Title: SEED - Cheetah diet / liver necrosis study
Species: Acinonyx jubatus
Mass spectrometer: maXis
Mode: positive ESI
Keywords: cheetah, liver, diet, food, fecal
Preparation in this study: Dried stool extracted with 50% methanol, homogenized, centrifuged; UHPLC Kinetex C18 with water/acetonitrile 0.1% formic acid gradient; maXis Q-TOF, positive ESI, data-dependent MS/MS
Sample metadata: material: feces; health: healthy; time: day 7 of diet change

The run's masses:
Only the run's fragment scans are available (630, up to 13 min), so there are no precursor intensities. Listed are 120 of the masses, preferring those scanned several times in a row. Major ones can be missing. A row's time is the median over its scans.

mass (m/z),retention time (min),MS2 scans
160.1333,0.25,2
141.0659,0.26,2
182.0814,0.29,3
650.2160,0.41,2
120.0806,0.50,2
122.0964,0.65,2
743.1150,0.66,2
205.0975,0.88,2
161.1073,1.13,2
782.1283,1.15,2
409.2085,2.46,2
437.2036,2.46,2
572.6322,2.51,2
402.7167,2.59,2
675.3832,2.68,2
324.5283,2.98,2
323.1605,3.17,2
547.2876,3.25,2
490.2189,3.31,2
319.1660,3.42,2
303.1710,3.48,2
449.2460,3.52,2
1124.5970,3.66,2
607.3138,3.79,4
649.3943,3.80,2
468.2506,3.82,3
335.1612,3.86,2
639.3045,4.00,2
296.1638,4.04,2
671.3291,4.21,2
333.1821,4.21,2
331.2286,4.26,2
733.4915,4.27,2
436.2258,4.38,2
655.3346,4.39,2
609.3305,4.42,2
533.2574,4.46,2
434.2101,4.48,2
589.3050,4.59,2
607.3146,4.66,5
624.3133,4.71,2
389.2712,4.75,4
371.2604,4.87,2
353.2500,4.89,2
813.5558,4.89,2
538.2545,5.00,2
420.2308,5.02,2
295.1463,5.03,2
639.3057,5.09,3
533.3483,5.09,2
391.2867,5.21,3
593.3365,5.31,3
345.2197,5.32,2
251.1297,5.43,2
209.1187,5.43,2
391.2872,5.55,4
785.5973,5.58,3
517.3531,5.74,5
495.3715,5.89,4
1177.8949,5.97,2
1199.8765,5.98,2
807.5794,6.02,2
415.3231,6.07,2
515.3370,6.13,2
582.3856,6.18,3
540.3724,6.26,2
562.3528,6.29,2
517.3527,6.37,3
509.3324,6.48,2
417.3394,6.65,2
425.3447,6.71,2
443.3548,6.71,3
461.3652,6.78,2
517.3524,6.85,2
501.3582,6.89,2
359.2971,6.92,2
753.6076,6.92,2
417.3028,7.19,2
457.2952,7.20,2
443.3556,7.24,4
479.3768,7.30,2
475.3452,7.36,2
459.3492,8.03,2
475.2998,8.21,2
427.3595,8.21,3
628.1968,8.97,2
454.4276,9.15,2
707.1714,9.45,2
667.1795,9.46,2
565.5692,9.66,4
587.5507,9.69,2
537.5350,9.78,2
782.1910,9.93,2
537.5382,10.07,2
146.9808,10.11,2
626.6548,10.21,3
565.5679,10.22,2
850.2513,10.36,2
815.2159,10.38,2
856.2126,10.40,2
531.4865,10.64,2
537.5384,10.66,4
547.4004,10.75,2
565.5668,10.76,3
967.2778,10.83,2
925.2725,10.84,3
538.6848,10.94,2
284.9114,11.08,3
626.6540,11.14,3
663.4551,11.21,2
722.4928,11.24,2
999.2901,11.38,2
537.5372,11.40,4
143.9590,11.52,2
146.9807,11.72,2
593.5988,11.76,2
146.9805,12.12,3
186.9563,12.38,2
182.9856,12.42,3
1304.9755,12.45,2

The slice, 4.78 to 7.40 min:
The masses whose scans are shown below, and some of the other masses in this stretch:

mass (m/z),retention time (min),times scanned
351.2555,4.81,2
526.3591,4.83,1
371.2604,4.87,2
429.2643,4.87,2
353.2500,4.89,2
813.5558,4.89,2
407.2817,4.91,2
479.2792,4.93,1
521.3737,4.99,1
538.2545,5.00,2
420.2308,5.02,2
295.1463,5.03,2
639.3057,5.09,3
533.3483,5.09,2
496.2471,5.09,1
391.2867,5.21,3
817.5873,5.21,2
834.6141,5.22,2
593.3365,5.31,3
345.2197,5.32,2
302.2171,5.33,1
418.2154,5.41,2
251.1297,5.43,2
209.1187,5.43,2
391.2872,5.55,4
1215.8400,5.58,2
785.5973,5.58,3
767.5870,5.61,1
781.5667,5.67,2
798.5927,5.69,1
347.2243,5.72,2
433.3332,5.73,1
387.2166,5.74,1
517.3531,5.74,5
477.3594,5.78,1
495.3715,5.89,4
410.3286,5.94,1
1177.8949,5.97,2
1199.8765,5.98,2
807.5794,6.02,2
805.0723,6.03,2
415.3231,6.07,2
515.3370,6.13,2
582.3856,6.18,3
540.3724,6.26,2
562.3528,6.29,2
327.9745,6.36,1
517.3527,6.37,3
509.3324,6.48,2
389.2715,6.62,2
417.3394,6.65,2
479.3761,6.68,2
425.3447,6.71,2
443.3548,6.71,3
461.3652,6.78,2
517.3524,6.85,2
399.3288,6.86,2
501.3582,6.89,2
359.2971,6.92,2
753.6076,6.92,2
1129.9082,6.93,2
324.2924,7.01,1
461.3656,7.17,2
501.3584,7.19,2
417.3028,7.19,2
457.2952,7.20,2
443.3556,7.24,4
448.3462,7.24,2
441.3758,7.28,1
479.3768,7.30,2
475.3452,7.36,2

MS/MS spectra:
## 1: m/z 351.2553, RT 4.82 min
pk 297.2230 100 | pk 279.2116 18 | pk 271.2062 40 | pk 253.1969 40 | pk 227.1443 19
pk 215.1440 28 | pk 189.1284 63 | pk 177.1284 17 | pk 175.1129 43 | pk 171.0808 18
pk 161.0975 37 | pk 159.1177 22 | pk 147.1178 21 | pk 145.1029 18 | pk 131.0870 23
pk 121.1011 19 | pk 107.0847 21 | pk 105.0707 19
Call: [M+H]+ of C21H34O4; best candidate, uncertain: Pregnanetriolone, CC(O)C1(O)CCC2C3CCC4CC(O)CCC4(C)C3C(=O)CC21C. (p = 0.51).
Annotated peaks:
  105.0707 C8H9+
  121.1011 C9H13+
  131.0870 C10H11+
  145.1029 C11H13+
  147.1178 C11H15+
  159.1177 C12H15+
  161.0975 C11H13O+
  171.0808 C12H11O+
  175.1129 C12H15O+
  177.1284 C12H17O+
  189.1284 C13H17O+
  253.1969 C19H25+
  271.2062 C19H27O+
  279.2116 C21H27+
  297.2230 C21H29O+ (3 H2O lost)
Chance of each structure for C21H34O4 [M+H]+:
  Pregnanetriolone, CC(O)C1(O)CCC2C3CCC4CC(O)CCC4(C)C3C(=O)CC21C: 0.51
  CC(O)C1C(O)CC2C3CCC4CC(O)CCC4(C)C3C(=O)CC21C: 0.11
  CC(O)C1CCC2C3CCC4CC(O)CC(O)C4(C)C3C(=O)CC12C: 0.04
  other: 0.34

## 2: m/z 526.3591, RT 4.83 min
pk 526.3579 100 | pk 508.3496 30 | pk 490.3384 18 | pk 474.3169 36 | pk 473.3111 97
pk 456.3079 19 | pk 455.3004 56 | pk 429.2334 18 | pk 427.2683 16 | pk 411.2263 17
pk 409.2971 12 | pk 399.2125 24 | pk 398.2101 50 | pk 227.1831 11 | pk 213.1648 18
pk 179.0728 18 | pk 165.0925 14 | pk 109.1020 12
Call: Tentatively CSCCC(NCCCC(C)C1CCC2C3C(O)CC4CC(O)CCC4(C)C3CC(O)C12C)C(=O)O or a related isomer (C29H51NO5S, [M+H]+). (p = 0.52).
Annotated peaks:
  109.1020 C8H13+
  165.0925 C10H13O2+
  213.1648 C16H21+
  227.1831 C14H27S+
  409.2971 C24H41O5+
  427.2683 C27H39O2S+
  455.3004 C29H43O2S+
  456.3079 C29H44O2S+•
  473.3111 C29H45O3S+ (2 H2O + NH3 lost)
  490.3384 C29H48NO3S+ (2 H2O lost)
  508.3496 C29H50NO4S+ (H2O lost)
  526.3579 C29H52NO5S+ (precursor)

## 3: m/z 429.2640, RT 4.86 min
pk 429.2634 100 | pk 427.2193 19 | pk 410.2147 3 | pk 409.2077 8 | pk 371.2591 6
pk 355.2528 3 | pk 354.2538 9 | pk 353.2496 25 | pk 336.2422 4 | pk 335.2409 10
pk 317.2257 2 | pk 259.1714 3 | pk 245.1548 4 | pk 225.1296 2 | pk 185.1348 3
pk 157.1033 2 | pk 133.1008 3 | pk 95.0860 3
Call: [M+Na]+ of C24H38O5; best candidate, uncertain: 7-Ketodeoxycholic acid, CC(CCC(=O)O)C1CCC2C3C(=O)CC4CC(O)CCC4(C)C3CC(O)C12C. (p = 0.54).
Annotated peaks:
  95.0860 C7H11+
  225.1296 C16H17O+
  245.1548 C16H21O2+
  259.1714 C17H23O2+
  353.2496 C24H33O2+
  429.2634 C24H38NaO5+ (precursor)
Chance of each structure for C24H38O5 [M+Na]+:
  7-Ketodeoxycholic acid, CC(CCC(=O)O)C1CCC2C3C(=O)CC4CC(O)CCC4(C)C3CC(O)C12C: 0.54
  CC(CCC(=O)O)C1CCC2C3C(=O)C(O)C4CC(O)CCC4(C)C3CCC12C: 0.07
  CC(CCC(=O)O)C1CCC2C3C(=O)CC4CC(O)CCC4(C)C3C(O)CC12C: 0.06
  other: 0.33

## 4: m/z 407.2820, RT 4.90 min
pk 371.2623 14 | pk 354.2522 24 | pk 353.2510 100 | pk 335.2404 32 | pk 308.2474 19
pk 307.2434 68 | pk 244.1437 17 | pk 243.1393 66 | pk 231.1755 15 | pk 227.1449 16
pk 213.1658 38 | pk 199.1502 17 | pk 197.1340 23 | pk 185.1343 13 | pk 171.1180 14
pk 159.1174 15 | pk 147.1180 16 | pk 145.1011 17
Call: Comes out with scan 3, and together they fit one molecule, C24H38O5, as [M+Na]+ there and [M+H]+ here. From this scan alone: [M+H]+, C24H38O5, CC(CCC(=O)O)C1CCC2C3C(O)CC4CC(O)CCC4(C)C3CC(=O)C12C, 3-alpha-7-beta-12-keto [level 2] Isomers are not excluded.
Annotated peaks:
  145.1011 C11H13+
  147.1180 C11H15+
  159.1174 C12H15+
  171.1180 C13H15+
  185.1343 C14H17+
  197.1340 C15H17+
  213.1658 C16H21+
  231.1755 C16H23O+
  307.2434 C23H31+
  335.2404 C24H31O+
  353.2510 C24H33O2+ (3 H2O lost)

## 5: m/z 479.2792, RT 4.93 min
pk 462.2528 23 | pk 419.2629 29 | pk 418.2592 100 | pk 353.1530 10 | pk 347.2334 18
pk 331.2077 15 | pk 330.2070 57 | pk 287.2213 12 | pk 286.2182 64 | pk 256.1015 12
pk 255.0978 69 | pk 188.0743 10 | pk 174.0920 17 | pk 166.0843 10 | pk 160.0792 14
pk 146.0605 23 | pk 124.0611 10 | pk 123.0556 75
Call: Composition C25H39N2O7+; not identified further. (p = 0.92).
Annotated peaks:
  123.0556 C6H7N2O+
  146.0605 C9H8NO+
  174.0920 C11H12NO+
  255.0978 C11H15N2O5+
  286.2182 C19H28NO+
  330.2070 C20H28NO3+
  347.2334 C20H31N2O3+
  418.2592 C24H36NO5+ (CH3NO2 lost)
  462.2528 C25H36NO7+ (NH3 lost)

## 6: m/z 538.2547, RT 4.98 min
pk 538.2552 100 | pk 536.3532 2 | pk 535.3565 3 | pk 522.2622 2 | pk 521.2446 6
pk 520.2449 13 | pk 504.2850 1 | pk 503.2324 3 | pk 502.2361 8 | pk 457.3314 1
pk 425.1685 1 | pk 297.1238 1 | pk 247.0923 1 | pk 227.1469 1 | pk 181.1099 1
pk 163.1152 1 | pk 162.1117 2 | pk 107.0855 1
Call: Best ion formula, uncertain: C30H34F2N3O4+. This scan alone may not settle the call.

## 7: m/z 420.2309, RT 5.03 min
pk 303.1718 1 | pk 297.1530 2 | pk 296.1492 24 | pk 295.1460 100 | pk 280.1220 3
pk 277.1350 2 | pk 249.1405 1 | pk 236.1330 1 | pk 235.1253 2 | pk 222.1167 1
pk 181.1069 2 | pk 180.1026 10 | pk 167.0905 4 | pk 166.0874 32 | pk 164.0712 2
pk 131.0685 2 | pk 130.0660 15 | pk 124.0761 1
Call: Best ion formula, uncertain: C25H30N3O3+. (p = 0.61).
Annotated peaks:
  130.0660 C9H8N+
  166.0874 C9H12NO2+
  180.1026 C10H14NO2+
  295.1460 C18H19N2O2+

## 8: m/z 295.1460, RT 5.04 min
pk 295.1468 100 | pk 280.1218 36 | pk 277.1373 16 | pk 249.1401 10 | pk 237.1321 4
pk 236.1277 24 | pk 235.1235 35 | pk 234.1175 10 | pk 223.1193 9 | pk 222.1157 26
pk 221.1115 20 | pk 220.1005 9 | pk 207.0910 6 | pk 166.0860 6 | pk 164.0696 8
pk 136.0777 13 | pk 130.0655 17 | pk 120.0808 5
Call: Composition C18H19N2O2+; not identified further. (p = 0.99).
Annotated peaks:
  120.0808 C8H10N+
  130.0655 C9H8N+
  220.1005 C15H12N2+•
  222.1157 C15H14N2+•
  234.1175 C16H14N2+•
  235.1235 C16H15N2+ (C2H4O2 lost)
  249.1401 C17H17N2+ (CH2O2 lost)
  280.1218 C17H16N2O2+•
  295.1468 C18H19N2O2+ (precursor)

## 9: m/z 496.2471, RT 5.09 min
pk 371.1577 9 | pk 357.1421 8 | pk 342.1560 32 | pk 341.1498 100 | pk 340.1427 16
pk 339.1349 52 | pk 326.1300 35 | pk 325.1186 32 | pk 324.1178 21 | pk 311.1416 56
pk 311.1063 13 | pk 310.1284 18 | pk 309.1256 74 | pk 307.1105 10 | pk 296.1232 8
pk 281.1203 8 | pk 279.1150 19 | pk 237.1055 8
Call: Best ion formula, uncertain: C27H34N3O6+. (p = 0.76).
Annotated peaks:
  279.1150 C17H15N2O2+
  307.1105 C18H15N2O3+
  309.1256 C18H17N2O3+
  311.1416 C18H19N2O3+
  325.1186 C18H17N2O4+
  339.1349 C19H19N2O4+
  340.1427 C19H20N2O4+•
  341.1498 C19H21N2O4+

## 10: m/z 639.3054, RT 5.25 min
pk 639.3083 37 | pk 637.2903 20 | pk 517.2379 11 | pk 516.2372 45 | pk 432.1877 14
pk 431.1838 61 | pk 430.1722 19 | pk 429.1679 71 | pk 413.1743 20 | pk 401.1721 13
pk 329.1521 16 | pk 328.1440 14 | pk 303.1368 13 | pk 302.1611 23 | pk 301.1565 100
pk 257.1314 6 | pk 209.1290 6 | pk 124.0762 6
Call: Ranked ion formulas (unconfirmed): C33H43N4O9+ 0.16.

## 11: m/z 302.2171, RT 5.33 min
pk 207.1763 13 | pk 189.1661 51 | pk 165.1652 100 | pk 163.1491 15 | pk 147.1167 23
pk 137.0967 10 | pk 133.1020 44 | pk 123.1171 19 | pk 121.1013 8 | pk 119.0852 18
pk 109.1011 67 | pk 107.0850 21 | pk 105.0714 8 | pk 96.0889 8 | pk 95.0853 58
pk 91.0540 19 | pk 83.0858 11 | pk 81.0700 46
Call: Best ion formula, uncertain: C16H32NO2S+. This scan alone may not settle the call. (p = 0.74).
Annotated peaks:
  81.0700 C6H9+
  83.0858 C6H11+
  91.0540 C7H7+
  95.0853 C7H11+
  109.1011 C8H13+
  119.0852 C9H11+
  121.1013 C9H13+
  123.1171 C9H15+
  133.1020 C10H13+
  137.0967 C9H13O+
  147.1167 C11H15+
  163.1491 C12H19+
  165.1652 C12H21+
  207.1763 C14H23O+

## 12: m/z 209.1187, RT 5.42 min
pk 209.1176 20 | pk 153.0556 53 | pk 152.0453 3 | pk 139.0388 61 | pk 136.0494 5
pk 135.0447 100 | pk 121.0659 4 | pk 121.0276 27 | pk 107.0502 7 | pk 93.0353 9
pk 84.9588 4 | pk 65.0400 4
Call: Likely formula C12H16O3 ([M+H]+, ion C12H17O3+). (p = 0.87).
Annotated peaks:
  107.0502 C7H7O+
  135.0447 C8H7O2+ (C4H10O lost)
  139.0388 C7H7O3+ (C5H10 lost)
  153.0556 C8H9O3+ (C4H8 lost)
  209.1176 C12H17O3+ (precursor)

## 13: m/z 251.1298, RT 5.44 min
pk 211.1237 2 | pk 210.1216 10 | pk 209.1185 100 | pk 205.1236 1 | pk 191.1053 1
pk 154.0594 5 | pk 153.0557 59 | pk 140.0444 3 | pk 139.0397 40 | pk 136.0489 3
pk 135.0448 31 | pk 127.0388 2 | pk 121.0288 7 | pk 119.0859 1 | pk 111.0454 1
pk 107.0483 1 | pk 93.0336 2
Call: Likely formula C14H18O4 ([M+H]+, ion C14H19O4+). (p = 0.79).
Annotated peaks:
  121.0288 C7H5O2+
  135.0448 C8H7O2+
  139.0397 C7H7O3+
  153.0557 C8H9O3+ (C6H10O lost)
  209.1185 C12H17O3+ (C2H2O lost)

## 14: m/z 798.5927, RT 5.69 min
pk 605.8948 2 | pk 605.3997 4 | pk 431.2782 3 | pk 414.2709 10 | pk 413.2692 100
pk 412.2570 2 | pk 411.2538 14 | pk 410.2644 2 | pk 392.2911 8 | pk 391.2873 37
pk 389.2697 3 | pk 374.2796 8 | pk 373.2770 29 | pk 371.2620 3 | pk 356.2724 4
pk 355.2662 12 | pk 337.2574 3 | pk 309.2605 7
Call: Composition C48H80NO8+; not identified further. This ion alone may not settle the call. (p = 0.94).
Annotated peaks:
  309.2605 C23H33+
  355.2662 C24H35O2+
  373.2770 C24H37O3+
  391.2873 C24H39O4+
  411.2538 C26H35O4+
  413.2692 C26H37O4+

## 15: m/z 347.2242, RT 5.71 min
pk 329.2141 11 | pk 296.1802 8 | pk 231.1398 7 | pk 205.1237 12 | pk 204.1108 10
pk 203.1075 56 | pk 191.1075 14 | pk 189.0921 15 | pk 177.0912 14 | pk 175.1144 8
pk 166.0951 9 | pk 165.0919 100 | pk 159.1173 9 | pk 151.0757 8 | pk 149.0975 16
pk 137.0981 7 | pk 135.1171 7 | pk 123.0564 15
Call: Likely formula C21H30O4 ([M+H]+, ion C21H31O4+). (p = 0.93).
Annotated peaks:
  135.1171 C10H15+
  149.0975 C10H13O+
  151.0757 C9H11O2+
  159.1173 C12H15+
  165.0919 C10H13O2+
  177.0912 C11H13O2+
  189.0921 C12H13O2+
  191.1075 C12H15O2+
  203.1075 C13H15O2+
  205.1237 C13H17O2+
  231.1398 C15H19O2+
  329.2141 C21H29O3+ (H2O lost)
Chance of each structure for C21H30O4 [M+H]+:
  Cc1c(C)c2c(c(C)c1O)C=CC(C)(CCCC(C)CCC(=O)O)O2 (in silico): 0.13
  other: 0.87

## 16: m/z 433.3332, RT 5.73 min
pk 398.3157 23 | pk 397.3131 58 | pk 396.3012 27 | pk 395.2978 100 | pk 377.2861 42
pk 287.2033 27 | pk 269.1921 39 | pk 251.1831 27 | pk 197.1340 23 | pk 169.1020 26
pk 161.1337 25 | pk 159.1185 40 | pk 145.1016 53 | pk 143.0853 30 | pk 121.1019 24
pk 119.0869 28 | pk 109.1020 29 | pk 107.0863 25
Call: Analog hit: a known compound | CC(CCCC(C)C1CCC2C3C(O)CC4CC(O)C(O)CC4(C)C3CC(O)C12C)C(=O)O | [M+H-H2O]+ | delta -15.9949 | -O. That gives C27H45O4+. The link is tentative.
Annotated peaks:
  107.0863 C8H11+
  109.1020 C8H13+
  119.0869 C9H11+
  121.1019 C9H13+
  143.0853 C11H11+
  145.1016 C11H13+
  159.1185 C12H15+
  161.1337 C12H17+
  169.1020 C13H13+
  197.1340 C15H17+
  287.2033 C19H27O2+
  397.3131 C27H41O2+ (2 H2O lost)

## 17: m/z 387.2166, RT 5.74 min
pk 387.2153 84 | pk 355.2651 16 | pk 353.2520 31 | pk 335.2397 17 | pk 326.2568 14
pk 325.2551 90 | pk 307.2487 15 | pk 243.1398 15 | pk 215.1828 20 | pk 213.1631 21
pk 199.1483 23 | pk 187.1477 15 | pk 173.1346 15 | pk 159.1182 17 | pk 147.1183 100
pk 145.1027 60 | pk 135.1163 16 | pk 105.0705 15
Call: Mass differences fit HPO3 to 307.2487. Small ions: 159.1182 C12H15+, 147.1183 C11H15+, 145.1027 C11H13+, 105.0705 C8H9+.

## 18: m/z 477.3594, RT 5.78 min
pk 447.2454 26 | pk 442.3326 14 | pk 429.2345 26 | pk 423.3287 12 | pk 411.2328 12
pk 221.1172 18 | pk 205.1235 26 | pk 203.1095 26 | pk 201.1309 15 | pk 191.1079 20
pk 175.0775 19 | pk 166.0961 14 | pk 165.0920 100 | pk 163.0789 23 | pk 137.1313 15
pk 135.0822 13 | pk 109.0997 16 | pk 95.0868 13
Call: Composition C29H49O5+; not identified further.

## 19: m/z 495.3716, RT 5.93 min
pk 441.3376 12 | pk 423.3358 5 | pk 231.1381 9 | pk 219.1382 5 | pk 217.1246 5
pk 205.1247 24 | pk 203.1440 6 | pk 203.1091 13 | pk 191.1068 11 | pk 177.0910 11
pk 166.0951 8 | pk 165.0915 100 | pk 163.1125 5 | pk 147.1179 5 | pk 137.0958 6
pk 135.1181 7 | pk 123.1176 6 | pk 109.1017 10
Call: Likely formula C29H50O6 ([M+H]+, ion C29H51O6+). (p = 0.96). Class: Prenol lipids.
Annotated peaks:
  109.1017 C8H13+
  123.1176 C9H15+
  135.1181 C10H15+
  137.0958 C9H13O+
  147.1179 C11H15+
  163.1125 C11H15O+
  165.0915 C10H13O2+
  177.0910 C11H13O2+
  191.1068 C12H15O2+
  203.1440 C14H19O+
  219.1382 C14H19O2+
  231.1381 C15H19O2+
  441.3376 C29H45O3+ (3 H2O lost)

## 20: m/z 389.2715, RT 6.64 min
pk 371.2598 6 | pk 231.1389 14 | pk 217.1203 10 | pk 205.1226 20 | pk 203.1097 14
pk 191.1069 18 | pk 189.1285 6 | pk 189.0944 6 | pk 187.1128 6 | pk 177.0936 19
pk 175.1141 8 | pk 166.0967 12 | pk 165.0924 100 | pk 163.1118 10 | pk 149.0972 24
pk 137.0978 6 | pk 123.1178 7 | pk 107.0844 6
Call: Likely formula C24H36O4 ([M+H]+, ion C24H37O4+). (p = 0.87).
Annotated peaks:
  123.1178 C9H15+
  149.0972 C10H13O+
  163.1118 C11H15O+
  165.0924 C10H13O2+
  187.1128 C13H15O+
  189.1285 C13H17O+
  191.1069 C12H15O2+
  205.1226 C13H17O2+
  231.1389 C15H19O2+
  371.2598 C24H35O3+ (H2O lost)
Chance of each structure for C24H36O4 [M+H]+:
  CC(=CCCC(C)CCCC1(C)CCc2c(C)c(O)c(C)c(C)c2O1)C(=O)O (in silico): 0.15
  other: 0.85

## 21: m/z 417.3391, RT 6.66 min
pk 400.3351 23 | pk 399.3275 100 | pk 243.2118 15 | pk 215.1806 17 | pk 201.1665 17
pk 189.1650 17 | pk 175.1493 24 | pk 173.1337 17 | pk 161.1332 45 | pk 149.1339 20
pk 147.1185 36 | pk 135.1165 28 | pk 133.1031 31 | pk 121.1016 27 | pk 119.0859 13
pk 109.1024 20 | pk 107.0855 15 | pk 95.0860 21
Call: Composition C27H45O3+; not identified further. (p = 1.00). Class: Steroids and steroid derivatives.
Annotated peaks:
  95.0860 C7H11+
  107.0855 C8H11+
  109.1024 C8H13+
  119.0859 C9H11+
  121.1016 C9H13+
  147.1185 C11H15+
  149.1339 C11H17+
  161.1332 C12H17+
  173.1337 C13H17+
  175.1493 C13H19+
  189.1650 C14H21+
  215.1806 C16H23+
  243.2118 C18H27+
  399.3275 C27H43O2+ (H2O lost)
  400.3351 C27H44O2+•

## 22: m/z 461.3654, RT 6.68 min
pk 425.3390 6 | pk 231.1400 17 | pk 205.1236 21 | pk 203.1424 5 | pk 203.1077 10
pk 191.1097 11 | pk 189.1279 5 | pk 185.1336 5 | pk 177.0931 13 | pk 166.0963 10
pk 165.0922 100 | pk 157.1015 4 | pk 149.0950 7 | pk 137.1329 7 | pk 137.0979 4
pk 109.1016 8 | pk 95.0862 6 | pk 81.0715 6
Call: Tentatively 13'-carboxy-alpha-tocopherol, Cc1c(C)c2c(c(C)c1O)CCC(C)(CCCC(C)CCCC(C)CCCC(C)C(=O)O)O2 or a related isomer (C29H48O4, [M+H]+). (p = 0.51).
Annotated peaks:
  95.0862 C7H11+
  109.1016 C8H13+
  137.1329 C10H17+
  157.1015 C12H13+
  165.0922 C10H13O2+
  185.1336 C14H17+
  189.1279 C13H17O+
  203.1077 C13H15O2+
  205.1236 C13H17O2+
  231.1400 C15H19O2+
Chance of each structure for C29H48O4 [M+H]+:
  13'-carboxy-alpha-tocopherol, Cc1c(C)c2c(c(C)c1O)CCC(C)(CCCC(C)CCCC(C)CCCC(C)C(=O)O)O2: 0.32
  other: 0.68

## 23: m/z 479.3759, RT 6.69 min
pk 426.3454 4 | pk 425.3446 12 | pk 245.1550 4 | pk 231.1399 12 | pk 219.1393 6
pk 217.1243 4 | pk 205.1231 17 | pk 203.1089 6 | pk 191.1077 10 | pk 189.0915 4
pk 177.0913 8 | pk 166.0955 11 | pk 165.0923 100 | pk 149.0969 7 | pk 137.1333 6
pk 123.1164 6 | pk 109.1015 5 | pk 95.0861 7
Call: Likely formula C29H50O5 ([M+H]+, ion C29H51O5+). (p = 0.97). Class: Prenol lipids.
Annotated peaks:
  95.0861 C7H11+
  109.1015 C8H13+
  137.1333 C10H17+
  149.0969 C10H13O+
  165.0923 C10H13O2+
  177.0913 C11H13O2+
  189.0915 C12H13O2+
  191.1077 C12H15O2+
  205.1231 C13H17O2+
  217.1243 C14H17O2+
  219.1393 C14H19O2+
  231.1399 C15H19O2+
  245.1550 C16H21O2+
  425.3446 C29H45O2+ (3 H2O lost)
Chance of each structure for C29H50O5 [M+H]+:
  Cc1c(C)c2c(c(C)c1O)CCC(C)(CCCC(C)CCCC(C)(O)CCC(O)C(C)(C)O)O2: 0.29
  Cc1c(C)c2c(c(C)c1O)CCC(C)(CCCC(CO)CCCC(CO)CCCC(C)CO)O2: 0.09
  CCC(O)C(O)CCC(C)(O)CCCC(C)CCCC1(C)CCc2c(C)c(O)c(C)c(C)c2O1: 0.08
  other: 0.54

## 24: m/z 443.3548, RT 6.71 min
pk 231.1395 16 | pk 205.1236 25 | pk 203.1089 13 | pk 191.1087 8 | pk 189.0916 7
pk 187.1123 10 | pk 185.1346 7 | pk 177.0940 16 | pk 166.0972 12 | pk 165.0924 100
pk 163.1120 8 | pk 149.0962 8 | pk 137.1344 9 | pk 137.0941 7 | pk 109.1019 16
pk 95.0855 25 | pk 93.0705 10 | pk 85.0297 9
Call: Composition C29H47O3+; not identified further. (p = 0.98). Class: Prenol lipids.
Annotated peaks:
  85.0297 C4H5O2+
  93.0705 C7H9+
  95.0855 C7H11+
  109.1019 C8H13+
  149.0962 C10H13O+
  163.1120 C11H15O+
  165.0924 C10H13O2+
  187.1123 C13H15O+
  189.0916 C12H13O2+
  205.1236 C13H17O2+
  231.1395 C15H19O2+

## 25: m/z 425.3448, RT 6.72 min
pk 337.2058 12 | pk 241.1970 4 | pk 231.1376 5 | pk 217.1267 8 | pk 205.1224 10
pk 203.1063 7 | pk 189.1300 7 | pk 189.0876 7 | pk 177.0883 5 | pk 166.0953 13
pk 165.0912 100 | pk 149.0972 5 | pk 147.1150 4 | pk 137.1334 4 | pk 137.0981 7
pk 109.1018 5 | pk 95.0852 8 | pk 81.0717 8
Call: Composition C29H45O2+; not identified further. This ion alone may not settle the call. (p = 0.93).
Annotated peaks:
  95.0852 C7H11+
  109.1018 C8H13+
  137.1334 C10H17+
  149.0972 C10H13O+
  165.0912 C10H13O2+
  205.1224 C13H17O2+

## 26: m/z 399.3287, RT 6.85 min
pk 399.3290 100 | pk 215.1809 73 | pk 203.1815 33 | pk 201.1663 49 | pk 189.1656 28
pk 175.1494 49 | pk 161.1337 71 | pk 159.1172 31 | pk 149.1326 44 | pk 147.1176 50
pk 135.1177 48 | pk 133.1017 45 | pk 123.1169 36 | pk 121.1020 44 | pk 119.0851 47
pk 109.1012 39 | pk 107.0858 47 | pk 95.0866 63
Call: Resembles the [M+H-2H2O]+ spectrum of 5beta-Cholestane-3alpha,7alpha,26-triol (CC(CO)CCCC(C)C1CCC2C3C(O)CC4CC(O)CCC4(C)C3CCC12C, m/z 385.3465); the precursor differs by +O -H2. Ion formula C27H43O2+. Most simply CH2 oxidized to a carbonyl, position undetermined.
Annotated peaks:
  95.0866 C7H11+
  107.0858 C8H11+
  109.1012 C8H13+
  119.0851 C9H11+
  121.1020 C9H13+
  123.1169 C9H15+
  133.1017 C10H13+
  135.1177 C10H15+
  147.1176 C11H15+
  149.1326 C11H17+
  159.1172 C12H15+
  161.1337 C12H17+
  175.1494 C13H19+
  189.1656 C14H21+
  203.1815 C15H23+
  215.1809 C16H23+
  399.3290 C27H43O2+ (precursor)

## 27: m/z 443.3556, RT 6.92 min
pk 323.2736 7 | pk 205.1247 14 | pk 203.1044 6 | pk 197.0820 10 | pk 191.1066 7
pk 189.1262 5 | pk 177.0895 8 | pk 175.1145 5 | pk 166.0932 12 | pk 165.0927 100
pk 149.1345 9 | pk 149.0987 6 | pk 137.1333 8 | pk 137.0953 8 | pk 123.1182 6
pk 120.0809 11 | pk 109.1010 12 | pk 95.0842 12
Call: Small ions: 165.0927 C10H13O2+, 137.1333 C10H17+, 123.1182 C9H15+, 120.0809 C8H10N+, 109.1010 C8H13+.

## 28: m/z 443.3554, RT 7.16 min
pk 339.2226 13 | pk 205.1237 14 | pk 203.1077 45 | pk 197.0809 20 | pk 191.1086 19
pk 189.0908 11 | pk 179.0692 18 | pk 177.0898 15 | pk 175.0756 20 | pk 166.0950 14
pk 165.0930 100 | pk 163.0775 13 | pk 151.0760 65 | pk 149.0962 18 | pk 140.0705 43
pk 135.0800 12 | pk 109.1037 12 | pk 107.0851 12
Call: Composition C29H47O3+; not identified further. This ion alone may not settle the call.

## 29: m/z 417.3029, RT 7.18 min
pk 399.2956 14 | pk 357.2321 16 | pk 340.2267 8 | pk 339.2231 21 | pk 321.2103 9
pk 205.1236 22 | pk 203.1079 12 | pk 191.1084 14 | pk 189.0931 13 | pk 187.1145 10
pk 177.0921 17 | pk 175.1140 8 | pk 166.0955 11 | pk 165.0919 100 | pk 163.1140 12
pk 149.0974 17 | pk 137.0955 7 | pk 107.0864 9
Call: Likely formula C26H40O4 ([M+H]+, ion C26H41O4+). This scan alone may not settle the call. (p = 0.76).
Annotated peaks:
  107.0864 C8H11+
  149.0974 C10H13O+
  165.0919 C10H13O2+
  177.0921 C11H13O2+
  191.1084 C12H15O2+
  203.1079 C13H15O2+
  205.1236 C13H17O2+
Chance of each structure for C26H40O4 [M+H]+:
  CC(=CCCCCC(C)C(=O)O)CCCC1(C)CCc2c(C)c(O)c(C)c(C)c2O1: 0.07
  CC(=CCCC(C)CCCC1(C)CCc2c(C)c(O)c(C)c(C)c2O1)CCC(=O)O (in silico): 0.04
  other: 0.89

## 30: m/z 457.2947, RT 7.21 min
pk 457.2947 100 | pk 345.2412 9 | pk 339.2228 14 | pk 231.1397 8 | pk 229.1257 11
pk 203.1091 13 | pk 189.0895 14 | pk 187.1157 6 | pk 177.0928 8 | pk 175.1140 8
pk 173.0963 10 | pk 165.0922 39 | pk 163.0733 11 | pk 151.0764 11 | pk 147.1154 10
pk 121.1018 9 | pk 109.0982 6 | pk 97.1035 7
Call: Small ions: 121.1018 C9H13+.

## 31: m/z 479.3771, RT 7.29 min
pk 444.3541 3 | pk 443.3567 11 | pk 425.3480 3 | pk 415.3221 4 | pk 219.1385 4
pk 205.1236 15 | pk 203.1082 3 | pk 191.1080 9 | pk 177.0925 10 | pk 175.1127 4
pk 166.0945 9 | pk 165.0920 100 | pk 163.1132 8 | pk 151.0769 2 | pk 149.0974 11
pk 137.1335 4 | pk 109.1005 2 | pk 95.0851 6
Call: Tentatively Cc1c(C)c2c(c(C)c1O)CCC(C)(CCCC(C)CCCC(C)(O)CCC(O)C(C)(C)O)O2 or a related isomer (C29H50O5, [M+H]+). (p = 0.50).
Annotated peaks:
  95.0851 C7H11+
  137.1335 C10H17+
  149.0974 C10H13O+
  163.1132 C11H15O+
  165.0920 C10H13O2+
  177.0925 C11H13O2+
  191.1080 C12H15O2+
  205.1236 C13H17O2+
  219.1385 C14H19O2+
  415.3221 C27H43O3+
Chance of each structure for C29H50O5 [M+H]+:
  Cc1c(C)c2c(c(C)c1O)CCC(C)(CCCC(C)CCCC(C)(O)CCC(O)C(C)(C)O)O2: 0.05
  CCC(O)C(O)CCC(C)(O)CCCC(C)CCCC1(C)CCc2c(C)c(O)c(C)c(C)c2O1: 0.05
  Cc1c(C)c2c(c(C)c1O)CCC(C)(CCCC(CO)CCCC(CO)CCCC(C)CO)O2: 0.04
  other: 0.86

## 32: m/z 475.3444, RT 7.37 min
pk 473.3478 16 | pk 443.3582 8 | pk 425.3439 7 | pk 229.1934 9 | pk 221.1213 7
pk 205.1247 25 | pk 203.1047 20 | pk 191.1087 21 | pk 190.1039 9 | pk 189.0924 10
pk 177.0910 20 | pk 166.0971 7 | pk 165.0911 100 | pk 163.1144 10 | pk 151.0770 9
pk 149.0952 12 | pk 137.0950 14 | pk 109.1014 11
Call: Best ion formula, uncertain: C29H47O5+. The call may need more than this one scan. (p = 0.54).
Annotated peaks:
  109.1014 C8H13+
  151.0770 C9H11O2+
  165.0911 C10H13O2+
  177.0910 C11H13O2+
  189.0924 C12H13O2+

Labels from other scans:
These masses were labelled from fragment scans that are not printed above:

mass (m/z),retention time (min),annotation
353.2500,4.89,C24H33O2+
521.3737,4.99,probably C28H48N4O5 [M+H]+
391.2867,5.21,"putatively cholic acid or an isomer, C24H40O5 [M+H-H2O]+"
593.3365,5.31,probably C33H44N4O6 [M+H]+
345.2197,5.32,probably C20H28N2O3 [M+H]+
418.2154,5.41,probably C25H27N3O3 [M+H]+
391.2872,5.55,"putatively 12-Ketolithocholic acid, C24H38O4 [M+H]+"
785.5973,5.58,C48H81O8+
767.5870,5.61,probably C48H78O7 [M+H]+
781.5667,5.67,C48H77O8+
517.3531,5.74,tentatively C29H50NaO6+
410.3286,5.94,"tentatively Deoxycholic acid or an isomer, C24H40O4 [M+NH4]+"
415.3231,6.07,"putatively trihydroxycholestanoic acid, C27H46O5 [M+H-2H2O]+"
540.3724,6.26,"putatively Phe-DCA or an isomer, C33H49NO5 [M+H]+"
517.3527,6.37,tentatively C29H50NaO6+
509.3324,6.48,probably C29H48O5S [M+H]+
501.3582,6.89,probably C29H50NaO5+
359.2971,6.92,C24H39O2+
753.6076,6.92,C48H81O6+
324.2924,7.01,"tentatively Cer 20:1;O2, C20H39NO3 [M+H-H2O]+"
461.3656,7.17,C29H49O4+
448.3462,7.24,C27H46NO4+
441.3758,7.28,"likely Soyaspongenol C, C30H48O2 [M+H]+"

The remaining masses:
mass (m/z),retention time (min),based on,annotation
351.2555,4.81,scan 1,"tentatively Pregnanetriolone, C21H34O4 [M+H]+"
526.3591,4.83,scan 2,"tentatively CSCCC(NCCCC(C)C1CCC2C3C(O)CC4CC(O)CCC4(C)C3CC(O)C12C)C(=O)O or an isomer, C29H51NO5S [M+H]+"
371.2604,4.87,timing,probably [M+H-2H2O]+ of the molecule that gives 407.2817 (putatively 3-alpha-7-beta-12-keto)
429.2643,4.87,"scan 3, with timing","tentatively 7-Ketodeoxycholic acid, C24H38O5 [M+Na]+, though it may just be [M+Na]+ of the molecule that gives 407.2817 (putatively 3-alpha-7-beta-12-keto)"
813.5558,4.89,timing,probably [2M+H]+ of the molecule that gives 407.2817 (putatively 3-alpha-7-beta-12-keto)
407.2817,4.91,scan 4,"putatively 3-alpha-7-beta-12-keto, C24H38O5 [M+H]+"
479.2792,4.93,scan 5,C25H39N2O7+
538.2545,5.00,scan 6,tentatively C30H34F2N3O4+
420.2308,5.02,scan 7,tentatively C25H30N3O3+
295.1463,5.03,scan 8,C18H19N2O2+
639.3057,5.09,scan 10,unassigned
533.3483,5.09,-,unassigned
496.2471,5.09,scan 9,tentatively C27H34N3O6+
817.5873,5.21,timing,probably [2M+H]+ of the molecule that gives 391.2867 (putatively cholic acid or an isomer)
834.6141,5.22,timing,probably [2M+NH4]+ of the molecule that gives 391.2867 (putatively cholic acid or an isomer)
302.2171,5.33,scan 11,tentatively C16H32NO2S+
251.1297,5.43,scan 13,probably C14H18O4 [M+H]+
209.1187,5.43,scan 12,probably C12H16O3 [M+H]+
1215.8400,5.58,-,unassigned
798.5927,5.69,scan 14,probably C48H80NO8+
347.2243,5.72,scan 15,probably C21H30O4 [M+H]+
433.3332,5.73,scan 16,C27H45O4+
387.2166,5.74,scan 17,unassigned
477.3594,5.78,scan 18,probably C29H49O5+
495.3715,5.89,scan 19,probably C29H50O6 [M+H]+
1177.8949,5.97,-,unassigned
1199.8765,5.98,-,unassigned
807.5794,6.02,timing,probably [2M+Na]+ of the molecule that gives 410.3286 (tentatively Deoxycholic acid or an isomer)
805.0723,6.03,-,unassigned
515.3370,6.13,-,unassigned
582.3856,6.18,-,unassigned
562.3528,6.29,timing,probably [M+Na]+ of the molecule that gives 540.3724 (putatively Phe-DCA or an isomer)
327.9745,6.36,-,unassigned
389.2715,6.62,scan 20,probably C24H36O4 [M+H]+
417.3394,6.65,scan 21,C27H45O3+
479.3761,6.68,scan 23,probably C29H50O5 [M+H]+
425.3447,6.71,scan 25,probably C29H45O2+
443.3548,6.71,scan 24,C29H47O3+
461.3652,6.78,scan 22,"tentatively 13'-carboxy-alpha-tocopherol or an isomer, C29H48O4 [M+H]+"
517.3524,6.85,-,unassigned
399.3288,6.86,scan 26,C27H43O2+
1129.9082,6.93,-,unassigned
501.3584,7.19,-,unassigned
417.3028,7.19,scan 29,probably C26H40O4 [M+H]+
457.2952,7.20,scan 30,unassigned
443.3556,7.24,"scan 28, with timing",probably [M+H-2H2O]+ of the molecule that gives 479.3768 (C29H50O5)
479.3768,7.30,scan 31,"tentatively Cc1c(C)c2c(c(C)c1O)CCC(C)(CCCC(C)CCCC(C)(O)CCC(O)C(C)(C)O)O2 or an isomer, C29H50O5 [M+H]+"
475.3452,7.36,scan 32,tentatively C29H47O5+

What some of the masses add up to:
- At 4.91 min, 3 masses probably come from one molecule, putatively 3-alpha-7-beta-12-keto (C24H38O5): 407.2817 [M+H]+, 371.2604 [M+H-2H2O]+ and 813.5558 [2M+H]+.
- At 5.21 min, 3 masses probably come from one molecule, putatively cholic acid or an isomer (C24H40O5): 391.2867 [M+H-H2O]+, 817.5873 [2M+H]+ and 834.6141 [2M+NH4]+.
- At 5.94 min, 2 masses probably come from one molecule, tentatively Deoxycholic acid or an isomer (C24H40O4): 410.3286 [M+NH4]+ and 807.5794 [2M+Na]+.
- At 6.26 min, 2 masses probably come from one molecule, putatively Phe-DCA or an isomer (C33H49NO5): 540.3724 [M+H]+ and 562.3528 [M+Na]+.
- At 7.30 min, 2 masses probably come from one molecule, tentatively Cc1c(C)c2c(c(C)c1O)CCC(C)(CCCC(C)CCCC(C)(O)CCC(O)C(C)(C)O)O2 or an isomer (C29H50O5): 479.3768 [M+H]+ and 443.3556 [M+H-2H2O]+.